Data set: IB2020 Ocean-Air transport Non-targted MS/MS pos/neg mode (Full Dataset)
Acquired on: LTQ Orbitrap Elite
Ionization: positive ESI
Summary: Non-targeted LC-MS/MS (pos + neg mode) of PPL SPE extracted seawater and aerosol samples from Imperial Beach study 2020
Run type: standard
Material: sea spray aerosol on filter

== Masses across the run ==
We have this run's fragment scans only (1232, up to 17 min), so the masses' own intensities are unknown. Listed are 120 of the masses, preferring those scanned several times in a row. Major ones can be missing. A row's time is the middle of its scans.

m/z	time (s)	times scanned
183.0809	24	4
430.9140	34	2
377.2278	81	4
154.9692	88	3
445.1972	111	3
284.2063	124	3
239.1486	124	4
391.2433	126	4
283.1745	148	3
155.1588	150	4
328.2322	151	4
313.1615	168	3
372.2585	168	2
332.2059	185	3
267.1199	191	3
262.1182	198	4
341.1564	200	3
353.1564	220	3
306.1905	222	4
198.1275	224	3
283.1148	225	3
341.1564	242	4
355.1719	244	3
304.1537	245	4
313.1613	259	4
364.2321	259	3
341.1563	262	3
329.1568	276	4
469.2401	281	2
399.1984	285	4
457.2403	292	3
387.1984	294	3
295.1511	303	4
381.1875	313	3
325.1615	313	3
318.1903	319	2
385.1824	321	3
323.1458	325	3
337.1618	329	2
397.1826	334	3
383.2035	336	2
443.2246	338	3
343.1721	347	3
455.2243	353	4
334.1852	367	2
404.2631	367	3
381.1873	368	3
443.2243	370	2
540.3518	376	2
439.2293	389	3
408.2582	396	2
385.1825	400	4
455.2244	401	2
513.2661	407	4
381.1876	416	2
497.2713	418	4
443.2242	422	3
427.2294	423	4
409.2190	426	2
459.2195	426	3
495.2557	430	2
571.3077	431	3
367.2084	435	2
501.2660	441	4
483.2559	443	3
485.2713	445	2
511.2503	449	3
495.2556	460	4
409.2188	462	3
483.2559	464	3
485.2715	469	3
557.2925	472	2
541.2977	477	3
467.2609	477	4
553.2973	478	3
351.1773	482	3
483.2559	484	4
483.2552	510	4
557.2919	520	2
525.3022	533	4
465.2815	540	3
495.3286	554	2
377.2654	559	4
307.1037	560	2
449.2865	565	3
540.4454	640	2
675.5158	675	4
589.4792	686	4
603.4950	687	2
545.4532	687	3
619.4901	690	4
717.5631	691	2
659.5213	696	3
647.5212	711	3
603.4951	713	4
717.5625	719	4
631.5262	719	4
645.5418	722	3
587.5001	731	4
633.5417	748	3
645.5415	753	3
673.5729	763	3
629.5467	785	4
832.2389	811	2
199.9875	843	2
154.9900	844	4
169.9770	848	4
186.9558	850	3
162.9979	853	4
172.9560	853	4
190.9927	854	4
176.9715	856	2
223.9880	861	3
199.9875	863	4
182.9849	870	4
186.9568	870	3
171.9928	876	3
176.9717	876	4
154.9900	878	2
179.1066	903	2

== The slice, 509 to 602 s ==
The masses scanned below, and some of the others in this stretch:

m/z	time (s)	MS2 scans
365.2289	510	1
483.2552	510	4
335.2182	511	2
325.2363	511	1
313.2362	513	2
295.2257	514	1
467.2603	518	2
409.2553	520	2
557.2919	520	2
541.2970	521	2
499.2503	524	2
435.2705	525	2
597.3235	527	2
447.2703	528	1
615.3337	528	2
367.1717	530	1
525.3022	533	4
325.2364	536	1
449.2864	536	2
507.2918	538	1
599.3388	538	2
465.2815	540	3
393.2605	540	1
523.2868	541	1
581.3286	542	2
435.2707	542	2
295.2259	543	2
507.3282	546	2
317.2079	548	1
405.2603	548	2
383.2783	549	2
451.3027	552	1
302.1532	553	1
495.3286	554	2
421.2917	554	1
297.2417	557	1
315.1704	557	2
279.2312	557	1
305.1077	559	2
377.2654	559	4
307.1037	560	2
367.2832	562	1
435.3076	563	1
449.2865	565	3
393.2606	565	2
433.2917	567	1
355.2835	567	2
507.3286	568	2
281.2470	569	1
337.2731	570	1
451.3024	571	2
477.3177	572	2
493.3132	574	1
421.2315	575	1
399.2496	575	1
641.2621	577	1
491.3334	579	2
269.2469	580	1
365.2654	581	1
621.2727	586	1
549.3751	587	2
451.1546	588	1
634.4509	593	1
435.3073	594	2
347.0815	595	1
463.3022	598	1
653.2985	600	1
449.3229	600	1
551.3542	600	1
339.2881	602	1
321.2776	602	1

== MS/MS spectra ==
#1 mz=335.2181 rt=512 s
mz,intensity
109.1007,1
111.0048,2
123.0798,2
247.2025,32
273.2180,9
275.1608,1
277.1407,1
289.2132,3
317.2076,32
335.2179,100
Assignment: C18H32NaO4+; most likely C18H32O4 as [M+Na]+. No structure assigned. Confidence 0.99.
Peaks:
  111.0048 C3H4NaO3+
  123.0798 C8H11O+
  247.2025 C15H28NaO+
  273.2180 C17H30NaO+
  289.2132 C17H30NaO2+
  317.2076 C18H30NaO3+
  335.2179 precursor

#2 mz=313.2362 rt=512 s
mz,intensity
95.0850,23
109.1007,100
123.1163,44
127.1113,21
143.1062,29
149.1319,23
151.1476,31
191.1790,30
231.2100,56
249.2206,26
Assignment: Comes out with scan 1, and the two masses fit one molecule, C18H32O4, as [M+Na]+ there and [M+H]+ here. That would make the ion C18H33O4+.
Peaks:
  95.0850 C7H11+
  109.1007 C8H13+
  123.1163 C9H15+
  127.1113 C8H15O+
  143.1062 C8H15O2+
  149.1319 C11H17+
  151.1476 C11H19+
  191.1790 C14H23+
  231.2100 C17H27+
  249.2206 C17H29O+

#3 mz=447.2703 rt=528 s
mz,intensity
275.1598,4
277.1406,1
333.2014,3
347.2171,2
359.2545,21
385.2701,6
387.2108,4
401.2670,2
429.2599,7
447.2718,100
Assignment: C24H40NaO6+; most likely C24H40O6 as [M+Na]+. No structure assigned. Confidence 0.96.
Peaks:
  275.1598 C15H24NaO3+
  277.1406 C14H22NaO4+
  333.2014 C18H30NaO4+
  347.2171 C19H32NaO4+
  359.2545 C21H36NaO3+
  385.2701 C23H38NaO3+
  429.2599 C24H38NaO5+
  447.2718 precursor

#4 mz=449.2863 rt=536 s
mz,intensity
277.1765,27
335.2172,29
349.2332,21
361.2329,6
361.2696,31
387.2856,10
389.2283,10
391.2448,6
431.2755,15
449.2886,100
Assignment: Candidate ion formulas, none certain: C24H42NaO6+ 0.74. If right, neutral C24H42O6, [M+Na]+. If C24H42NaO6+: assigned product ions: 431.2755 C24H40NaO5+, 389.2283 C21H34NaO5+, 387.2856 C23H40NaO3+, 361.2696 C21H38NaO3+, 361.2329 C20H34NaO4+, 349.2332 C19H34NaO4+, 335.2172 C18H32NaO4+, 277.1765 C15H26NaO3+. Neutral losses: H2O to 431.2755.

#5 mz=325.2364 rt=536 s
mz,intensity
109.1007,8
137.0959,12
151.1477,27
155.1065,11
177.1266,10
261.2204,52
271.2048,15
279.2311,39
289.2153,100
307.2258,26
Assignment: C19H33O4+; most likely C19H32O4 as [M+H]+. No structure assigned. Confidence 0.92.
Peaks:
  109.1007 C8H13+
  137.0959 C9H13O+
  151.1477 C11H19+
  155.1065 C9H15O2+
  177.1266 C12H17O+
  261.2204 C18H29O+
  271.2048 C19H27O+
  279.2311 C18H31O2+
  289.2153 C19H29O2+
  307.2258 C19H31O3+

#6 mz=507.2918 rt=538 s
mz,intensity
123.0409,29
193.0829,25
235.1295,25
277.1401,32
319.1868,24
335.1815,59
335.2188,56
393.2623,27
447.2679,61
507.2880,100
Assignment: Best ion formula, uncertain: C26H44NaO8+. This scan alone may not settle the call. Confidence 0.69.
Peaks:
  193.0829 C9H14NaO3+
  235.1295 C12H20NaO3+
  277.1401 C14H22NaO4+
  319.1868 C17H28NaO4+
  335.1815 C17H28NaO5+
  335.2188 C18H32NaO4+
  393.2623 C23H37O5+
  507.2880 precursor

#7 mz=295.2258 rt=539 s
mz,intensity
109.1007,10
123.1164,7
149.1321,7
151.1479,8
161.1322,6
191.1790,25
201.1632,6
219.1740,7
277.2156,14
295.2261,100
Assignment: Composition C18H31O3+; not identified further. Confidence 1.00.
Peaks:
  109.1007 C8H13+
  123.1164 C9H15+
  149.1321 C11H17+
  151.1479 C11H19+
  161.1322 C12H17+
  191.1790 C14H23+
  201.1632 C15H21+
  219.1740 C15H23O+
  277.2156 C18H29O2+
  295.2261 precursor

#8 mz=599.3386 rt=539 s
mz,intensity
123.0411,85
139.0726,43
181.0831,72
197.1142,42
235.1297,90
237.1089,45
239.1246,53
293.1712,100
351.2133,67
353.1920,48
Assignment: Best ion formula, uncertain: C29H52NaO11+. This ion alone may not settle the call. Confidence 0.56.
Peaks:
  139.0726 C6H12NaO2+
  181.0831 C8H14NaO3+
  197.1142 C9H18NaO3+
  235.1297 C12H20NaO3+
  237.1089 C11H18NaO4+
  239.1246 C11H20NaO4+
  293.1712 C15H26NaO4+
  351.2133 C18H32NaO5+
  353.1920 C17H30NaO6+

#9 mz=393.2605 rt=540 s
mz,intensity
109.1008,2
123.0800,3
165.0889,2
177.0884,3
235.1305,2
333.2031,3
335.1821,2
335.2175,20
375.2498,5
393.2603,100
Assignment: Best ion formula, uncertain: C21H38NaO5+. Confidence 0.65.
Peaks:
  109.1008 C8H13+
  123.0800 C8H11O+
  165.0889 C8H14NaO2+
  177.0884 C9H14NaO2+
  235.1305 C12H20NaO3+
  333.2031 C18H30NaO4+
  335.1821 C17H28NaO5+
  335.2175 C18H32NaO4+
  375.2498 C21H36NaO4+
  393.2603 precursor
Possible structures for C21H38O5 [M+Na]+ (probability):
  CCC1OC(=O)C(C)C(O)C(C)CC(C)CC(C)C(=O)C(C)C(O)C1C, p=0.10
  none of these, p=0.90

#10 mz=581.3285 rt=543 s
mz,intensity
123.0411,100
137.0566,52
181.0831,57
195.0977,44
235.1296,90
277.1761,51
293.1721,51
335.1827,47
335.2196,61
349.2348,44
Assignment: No confident match or formula.

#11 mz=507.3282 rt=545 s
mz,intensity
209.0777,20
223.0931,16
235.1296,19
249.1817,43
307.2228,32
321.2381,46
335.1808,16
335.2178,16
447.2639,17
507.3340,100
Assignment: Candidate ion formulas, none certain: C27H48NaO7+ 0.39.

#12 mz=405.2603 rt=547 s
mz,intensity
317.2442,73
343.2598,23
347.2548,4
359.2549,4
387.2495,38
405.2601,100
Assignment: C22H38NaO5+; most likely C22H38O5 as [M+Na]+. No structure assigned. Confidence 0.97.
Peaks:
  317.2442 C19H34NaO2+
  343.2598 C21H36NaO2+
  347.2548 C20H36NaO3+
  359.2549 C21H36NaO3+
  387.2495 C22H36NaO4+
  405.2601 precursor

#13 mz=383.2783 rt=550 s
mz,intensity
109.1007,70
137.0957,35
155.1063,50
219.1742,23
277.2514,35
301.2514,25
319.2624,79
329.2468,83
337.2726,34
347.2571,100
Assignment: Comes out with scan 12, and together they fit one molecule, C22H38O5, as [M+Na]+ there and [M+H]+ here. The ion is then C22H39O5+.
Peaks:
  109.1007 C8H13+
  137.0957 C9H13O+
  155.1063 C9H15O2+
  219.1742 C15H23O+
  277.2514 C19H33O+
  301.2514 C21H33O+
  319.2624 C21H35O2+
  329.2468 C22H33O2+
  337.2726 C21H37O3+
  347.2571 C22H35O3+

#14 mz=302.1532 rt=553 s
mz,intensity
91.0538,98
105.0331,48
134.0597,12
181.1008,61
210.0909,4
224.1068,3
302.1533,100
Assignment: [M+H]+ of C21H19NO, probably N,N-dibenzylbenzamide, O=C(c1ccccc1)N(Cc1ccccc1)Cc1ccccc1. Confidence 0.73. Likely class: Benzene and substituted derivatives.
Peaks:
  91.0538 C7H7+ benzyl/tropylium
  105.0331 C7H5O+ benzoyl
  134.0597 C8H8NO+
  181.1008 C14H13+
  302.1533 precursor
Possible structures for C21H19NO [M+H]+ (probability):
  N,N-dibenzylbenzamide, O=C(c1ccccc1)N(Cc1ccccc1)Cc1ccccc1, p=0.73
  none of these, p=0.27

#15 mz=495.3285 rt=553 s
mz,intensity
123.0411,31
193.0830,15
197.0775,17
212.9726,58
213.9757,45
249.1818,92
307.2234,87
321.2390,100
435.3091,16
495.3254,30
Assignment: Best ion formula, uncertain: C26H48NaO7+. This ion alone may not settle the call. Confidence 0.76.
Peaks:
  193.0830 C9H14NaO3+
  197.0775 C8H14NaO4+
  249.1818 C14H26NaO2+
  307.2234 C17H32NaO3+
  321.2390 C18H34NaO3+
  435.3091 C26H43O5+
  495.3254 precursor

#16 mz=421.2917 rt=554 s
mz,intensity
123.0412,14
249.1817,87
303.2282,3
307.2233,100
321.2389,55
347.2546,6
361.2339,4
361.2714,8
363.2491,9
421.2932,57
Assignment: C23H42NaO5+; most likely C23H42O5 as [M+Na]+. No structure assigned. Confidence 0.72.
Peaks:
  249.1817 C14H26NaO2+
  307.2233 C17H32NaO3+
  321.2389 C18H34NaO3+
  347.2546 C20H36NaO3+
  361.2339 C20H34NaO4+
  363.2491 C20H36NaO4+
  421.2932 precursor

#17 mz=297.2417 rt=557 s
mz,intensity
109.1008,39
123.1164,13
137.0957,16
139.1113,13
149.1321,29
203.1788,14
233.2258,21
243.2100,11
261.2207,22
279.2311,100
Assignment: C18H33O3+; most likely C18H32O3 as [M+H]+. No structure assigned. Confidence 0.77.
Peaks:
  109.1008 C8H13+
  123.1164 C9H15+
  137.0957 C9H13O+
  139.1113 C9H15O+
  149.1321 C11H17+
  203.1788 C15H23+
  233.2258 C17H29+
  243.2100 C18H27+
  261.2207 C18H29O+
  279.2311 C18H31O2+

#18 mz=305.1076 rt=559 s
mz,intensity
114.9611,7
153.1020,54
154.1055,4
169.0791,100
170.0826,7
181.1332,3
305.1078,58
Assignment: [M+H]+ of C12H21N2O3PS: diazinon, CCOP(=S)(OCC)Oc1cc(C)nc(C(C)C)n1. Confidence 0.93. Likely class: Carboxylic acids and derivatives.
Peaks:
  114.9611 H4O3PS+
  169.0791 C8H13N2S+
  305.1078 precursor
Possible structures for C12H21N2O3PS [M+H]+ (probability):
  diazinon, CCOP(=S)(OCC)Oc1cc(C)nc(C(C)C)n1, p=0.93
  none of these, p=0.07

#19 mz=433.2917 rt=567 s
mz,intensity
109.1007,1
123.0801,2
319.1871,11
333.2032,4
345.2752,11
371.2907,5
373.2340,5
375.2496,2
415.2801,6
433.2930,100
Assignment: C24H42NaO5+; most likely C24H42O5 as [M+Na]+. No structure assigned. Confidence 0.89.
Peaks:
  109.1007 C8H13+
  123.0801 C8H11O+
  319.1871 C17H28NaO4+
  333.2032 C18H30NaO4+
  345.2752 C21H38NaO2+
  371.2907 C23H40NaO2+
  373.2340 C21H34NaO4+
  375.2496 C21H36NaO4+
  415.2801 C24H40NaO4+
  433.2930 precursor

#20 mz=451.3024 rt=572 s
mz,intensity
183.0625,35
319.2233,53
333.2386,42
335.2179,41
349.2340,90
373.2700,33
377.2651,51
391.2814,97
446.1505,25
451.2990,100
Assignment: Best ion formula, uncertain: C24H44NaO6+. This ion alone may not settle the call. Confidence 0.56.
Peaks:
  183.0625 C7H12NaO4+
  319.2233 C18H32NaO3+
  333.2386 C19H34NaO3+
  335.2179 C18H32NaO4+
  349.2340 C19H34NaO4+
  373.2700 C22H38NaO3+
  377.2651 C21H38NaO4+
  391.2814 C22H40NaO4+
  451.2990 precursor

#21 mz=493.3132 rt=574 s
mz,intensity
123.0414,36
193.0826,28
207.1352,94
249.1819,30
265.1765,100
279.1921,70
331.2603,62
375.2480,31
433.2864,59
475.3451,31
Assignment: Best ion formula, uncertain: C26H46NaO7+. This scan alone may not settle the call. Confidence 0.66.
Peaks:
  193.0826 C9H14NaO3+
  207.1352 C11H20NaO2+
  249.1819 C14H26NaO2+
  265.1765 C14H26NaO3+
  279.1921 C15H28NaO3+
  331.2603 C20H36NaO2+
  375.2480 C21H36NaO4+

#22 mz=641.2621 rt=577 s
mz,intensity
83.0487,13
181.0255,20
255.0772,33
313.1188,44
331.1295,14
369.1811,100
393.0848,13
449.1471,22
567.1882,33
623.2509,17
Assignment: Candidate ion formulas, none certain: C36H43NaO7P+ 0.09. Neutral losses: H2O to 623.2509. Low-mass fragments fit 83.0487 C5H7O+.

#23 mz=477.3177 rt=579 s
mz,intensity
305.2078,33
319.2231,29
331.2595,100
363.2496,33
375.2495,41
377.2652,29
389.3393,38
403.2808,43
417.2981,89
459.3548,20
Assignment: Best ion formula, uncertain: C26H46NaO6+. Confidence 0.65.
Peaks:
  305.2078 C17H30NaO3+
  319.2231 C18H32NaO3+
  331.2595 C20H36NaO2+
  363.2496 C20H36NaO4+
  375.2495 C21H36NaO4+
  377.2652 C21H38NaO4+
  403.2808 C23H40NaO4+
  417.2981 C26H41O4+

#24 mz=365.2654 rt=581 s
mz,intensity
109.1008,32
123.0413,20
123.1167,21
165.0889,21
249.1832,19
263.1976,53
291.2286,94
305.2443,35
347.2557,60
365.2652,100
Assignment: Candidate ion formulas, none certain: C20H38NaO4+ 0.22. Neutral losses: C2H4O2 to 305.2443. Low-mass fragments fit 123.1167 C9H15+, 109.1008 C8H13+.

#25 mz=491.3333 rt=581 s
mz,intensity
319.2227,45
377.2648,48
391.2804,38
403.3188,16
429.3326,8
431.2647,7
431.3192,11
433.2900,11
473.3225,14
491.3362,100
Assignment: Candidate ion formulas, none certain: C27H48NaO6+ 0.31. Neutral losses: H2O to 473.3225.

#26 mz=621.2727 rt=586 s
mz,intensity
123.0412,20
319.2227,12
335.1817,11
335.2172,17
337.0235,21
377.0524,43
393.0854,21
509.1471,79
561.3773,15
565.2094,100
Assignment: Candidate ion formulas, none certain: C26H46NaO15+ 0.25. Neutral losses: C4H8 to 565.2094.

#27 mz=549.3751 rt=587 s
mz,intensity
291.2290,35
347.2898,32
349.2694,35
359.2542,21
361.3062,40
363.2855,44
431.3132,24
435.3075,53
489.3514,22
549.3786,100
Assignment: Candidate ion formulas, none certain: C30H54NaO7+ 0.31.

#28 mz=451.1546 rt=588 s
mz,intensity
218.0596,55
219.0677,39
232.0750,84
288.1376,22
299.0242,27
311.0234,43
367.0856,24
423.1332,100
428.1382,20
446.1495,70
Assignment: No annotation.

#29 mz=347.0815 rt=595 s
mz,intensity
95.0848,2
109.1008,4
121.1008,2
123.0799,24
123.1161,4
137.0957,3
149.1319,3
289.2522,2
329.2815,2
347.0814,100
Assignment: Low-mass fragments fit 137.0957 C9H13O+, 123.1161 C9H15+, 123.0799 C8H11O+, 121.1008 C9H13+, 109.1008 C8H13+, 95.0848 C7H11+.

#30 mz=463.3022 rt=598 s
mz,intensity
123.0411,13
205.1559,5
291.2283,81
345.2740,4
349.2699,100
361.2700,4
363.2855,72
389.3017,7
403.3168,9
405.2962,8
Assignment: Candidate ion formulas, none certain: C25H44NaO6+ 0.19.

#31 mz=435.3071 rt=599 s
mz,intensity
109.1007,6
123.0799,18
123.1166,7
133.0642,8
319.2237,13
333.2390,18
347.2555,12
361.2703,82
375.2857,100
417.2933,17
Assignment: C24H44NaO5+; most likely C24H44O5 as [M+Na]+. No structure assigned. Confidence 0.75.
Peaks:
  109.1007 C8H13+
  123.0799 C8H11O+
  123.1166 C9H15+
  133.0642 C9H9O+
  319.2237 C18H32NaO3+
  333.2390 C19H34NaO3+
  361.2703 C21H38NaO3+
  375.2857 C22H40NaO3+

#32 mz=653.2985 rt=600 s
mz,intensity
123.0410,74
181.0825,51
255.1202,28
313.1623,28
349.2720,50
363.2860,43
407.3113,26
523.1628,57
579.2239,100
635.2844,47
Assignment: Candidate ion formulas, none certain: C27H50NaO16+ 0.30.

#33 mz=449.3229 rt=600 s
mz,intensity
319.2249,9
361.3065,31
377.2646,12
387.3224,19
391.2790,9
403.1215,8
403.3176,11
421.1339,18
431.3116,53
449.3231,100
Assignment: Candidate ion formulas, none certain: C25H46NaO5+ 0.17. Neutral losses: H2O to 431.3116, CH2O2 to 403.3176.

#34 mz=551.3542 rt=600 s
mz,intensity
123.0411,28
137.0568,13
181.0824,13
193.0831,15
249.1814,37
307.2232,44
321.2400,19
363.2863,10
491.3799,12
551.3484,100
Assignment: Candidate ion formulas, none certain: C29H52NaO8+ 0.28.

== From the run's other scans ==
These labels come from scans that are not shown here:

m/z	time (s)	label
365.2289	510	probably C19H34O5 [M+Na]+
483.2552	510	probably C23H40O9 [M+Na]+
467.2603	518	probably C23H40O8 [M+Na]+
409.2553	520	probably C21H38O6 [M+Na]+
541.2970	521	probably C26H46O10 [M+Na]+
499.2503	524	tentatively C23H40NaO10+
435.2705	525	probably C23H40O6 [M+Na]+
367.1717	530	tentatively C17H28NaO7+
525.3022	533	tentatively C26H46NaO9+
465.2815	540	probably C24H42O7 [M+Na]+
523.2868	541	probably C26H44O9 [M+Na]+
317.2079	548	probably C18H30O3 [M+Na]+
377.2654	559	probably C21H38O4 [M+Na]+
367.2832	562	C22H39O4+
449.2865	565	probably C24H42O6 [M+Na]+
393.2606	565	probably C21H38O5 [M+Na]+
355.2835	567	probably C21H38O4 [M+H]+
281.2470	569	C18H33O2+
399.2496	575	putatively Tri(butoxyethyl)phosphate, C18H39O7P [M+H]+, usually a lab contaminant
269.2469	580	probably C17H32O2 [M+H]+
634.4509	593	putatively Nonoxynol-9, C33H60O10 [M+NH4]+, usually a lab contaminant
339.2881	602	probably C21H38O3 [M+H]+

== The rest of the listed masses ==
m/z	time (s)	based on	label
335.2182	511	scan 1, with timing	probably [M+Na]+ of the molecule that gives 313.2362 (C18H32O4)
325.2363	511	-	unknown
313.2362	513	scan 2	probably C18H32O4 [M+H]+
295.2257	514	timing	probably [M+H-H2O]+ of the molecule that gives 313.2362 (C18H32O4)
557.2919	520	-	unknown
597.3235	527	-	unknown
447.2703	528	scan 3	probably C24H40O6 [M+Na]+
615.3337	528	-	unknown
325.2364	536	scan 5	probably C19H32O4 [M+H]+
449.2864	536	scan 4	unknown
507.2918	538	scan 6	tentatively C26H44NaO8+
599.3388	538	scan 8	tentatively C29H52NaO11+
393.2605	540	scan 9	tentatively C21H38NaO5+
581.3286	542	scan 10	unknown
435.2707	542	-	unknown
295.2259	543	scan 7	C18H31O3+
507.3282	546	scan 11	unknown
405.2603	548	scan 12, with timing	probably [M+Na]+ of the molecule that gives 383.2783 (C22H38O5)
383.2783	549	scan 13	probably C22H38O5 [M+H]+
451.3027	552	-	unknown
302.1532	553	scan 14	likely N,N-dibenzylbenzamide, C21H19NO [M+H]+, usually a lab contaminant
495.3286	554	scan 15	tentatively C26H48NaO7+
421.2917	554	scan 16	probably C23H42O5 [M+Na]+
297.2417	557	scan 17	probably C18H32O3 [M+H]+
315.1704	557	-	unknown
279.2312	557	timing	probably [M+H-H2O]+ of the molecule that gives 297.2417 (C18H32O3)
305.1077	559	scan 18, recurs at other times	diazinon, C12H21N2O3PS [M+H]+ (perhaps background, or a peak's tail)
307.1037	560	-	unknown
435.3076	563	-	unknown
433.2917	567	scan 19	probably C24H42O5 [M+Na]+
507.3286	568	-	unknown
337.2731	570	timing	probably [M+H-H2O]+ of the molecule that gives 355.2835 (C21H38O4)
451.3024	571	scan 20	tentatively C24H44NaO6+
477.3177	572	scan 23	tentatively C26H46NaO6+
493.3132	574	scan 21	tentatively C26H46NaO7+
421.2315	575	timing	probably [M+Na]+ of the molecule that gives 399.2496 (putatively Tri(butoxyethyl)phosphate), usually a lab contaminant
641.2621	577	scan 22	unknown
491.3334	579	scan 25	unknown
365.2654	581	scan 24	unknown
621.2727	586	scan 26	unknown
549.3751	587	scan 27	unknown
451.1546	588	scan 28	unknown
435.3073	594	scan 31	probably C24H44O5 [M+Na]+
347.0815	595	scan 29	unknown
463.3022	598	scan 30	unknown
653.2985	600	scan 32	unknown
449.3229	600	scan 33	unknown
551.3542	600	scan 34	unknown
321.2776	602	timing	probably [M+H-H2O]+ of the molecule that gives 339.2881 (C21H38O3)

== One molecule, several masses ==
- At 513 s, 3 masses probably come from one molecule, C18H32O4: 313.2362 [M+H]+, 335.2182 [M+Na]+ and 295.2257 [M+H-H2O]+.
- At 549 s, 2 masses probably come from one molecule, C22H38O5: 383.2783 [M+H]+ and 405.2603 [M+Na]+.
- At 557 s, 2 masses probably come from one molecule, C18H32O3: 297.2417 [M+H]+ and 279.2312 [M+H-H2O]+.
- At 567 s, 2 masses probably come from one molecule, C21H38O4: 355.2835 [M+H]+ and 337.2731 [M+H-H2O]+.
- At 575 s, 2 masses probably come from one molecule, putatively Tri(butoxyethyl)phosphate (C18H39O7P), usually a lab contaminant: 399.2496 [M+H]+ and 421.2315 [M+Na]+.
- At 602 s, 2 masses probably come from one molecule, C21H38O3: 339.2881 [M+H]+ and 321.2776 [M+H-H2O]+.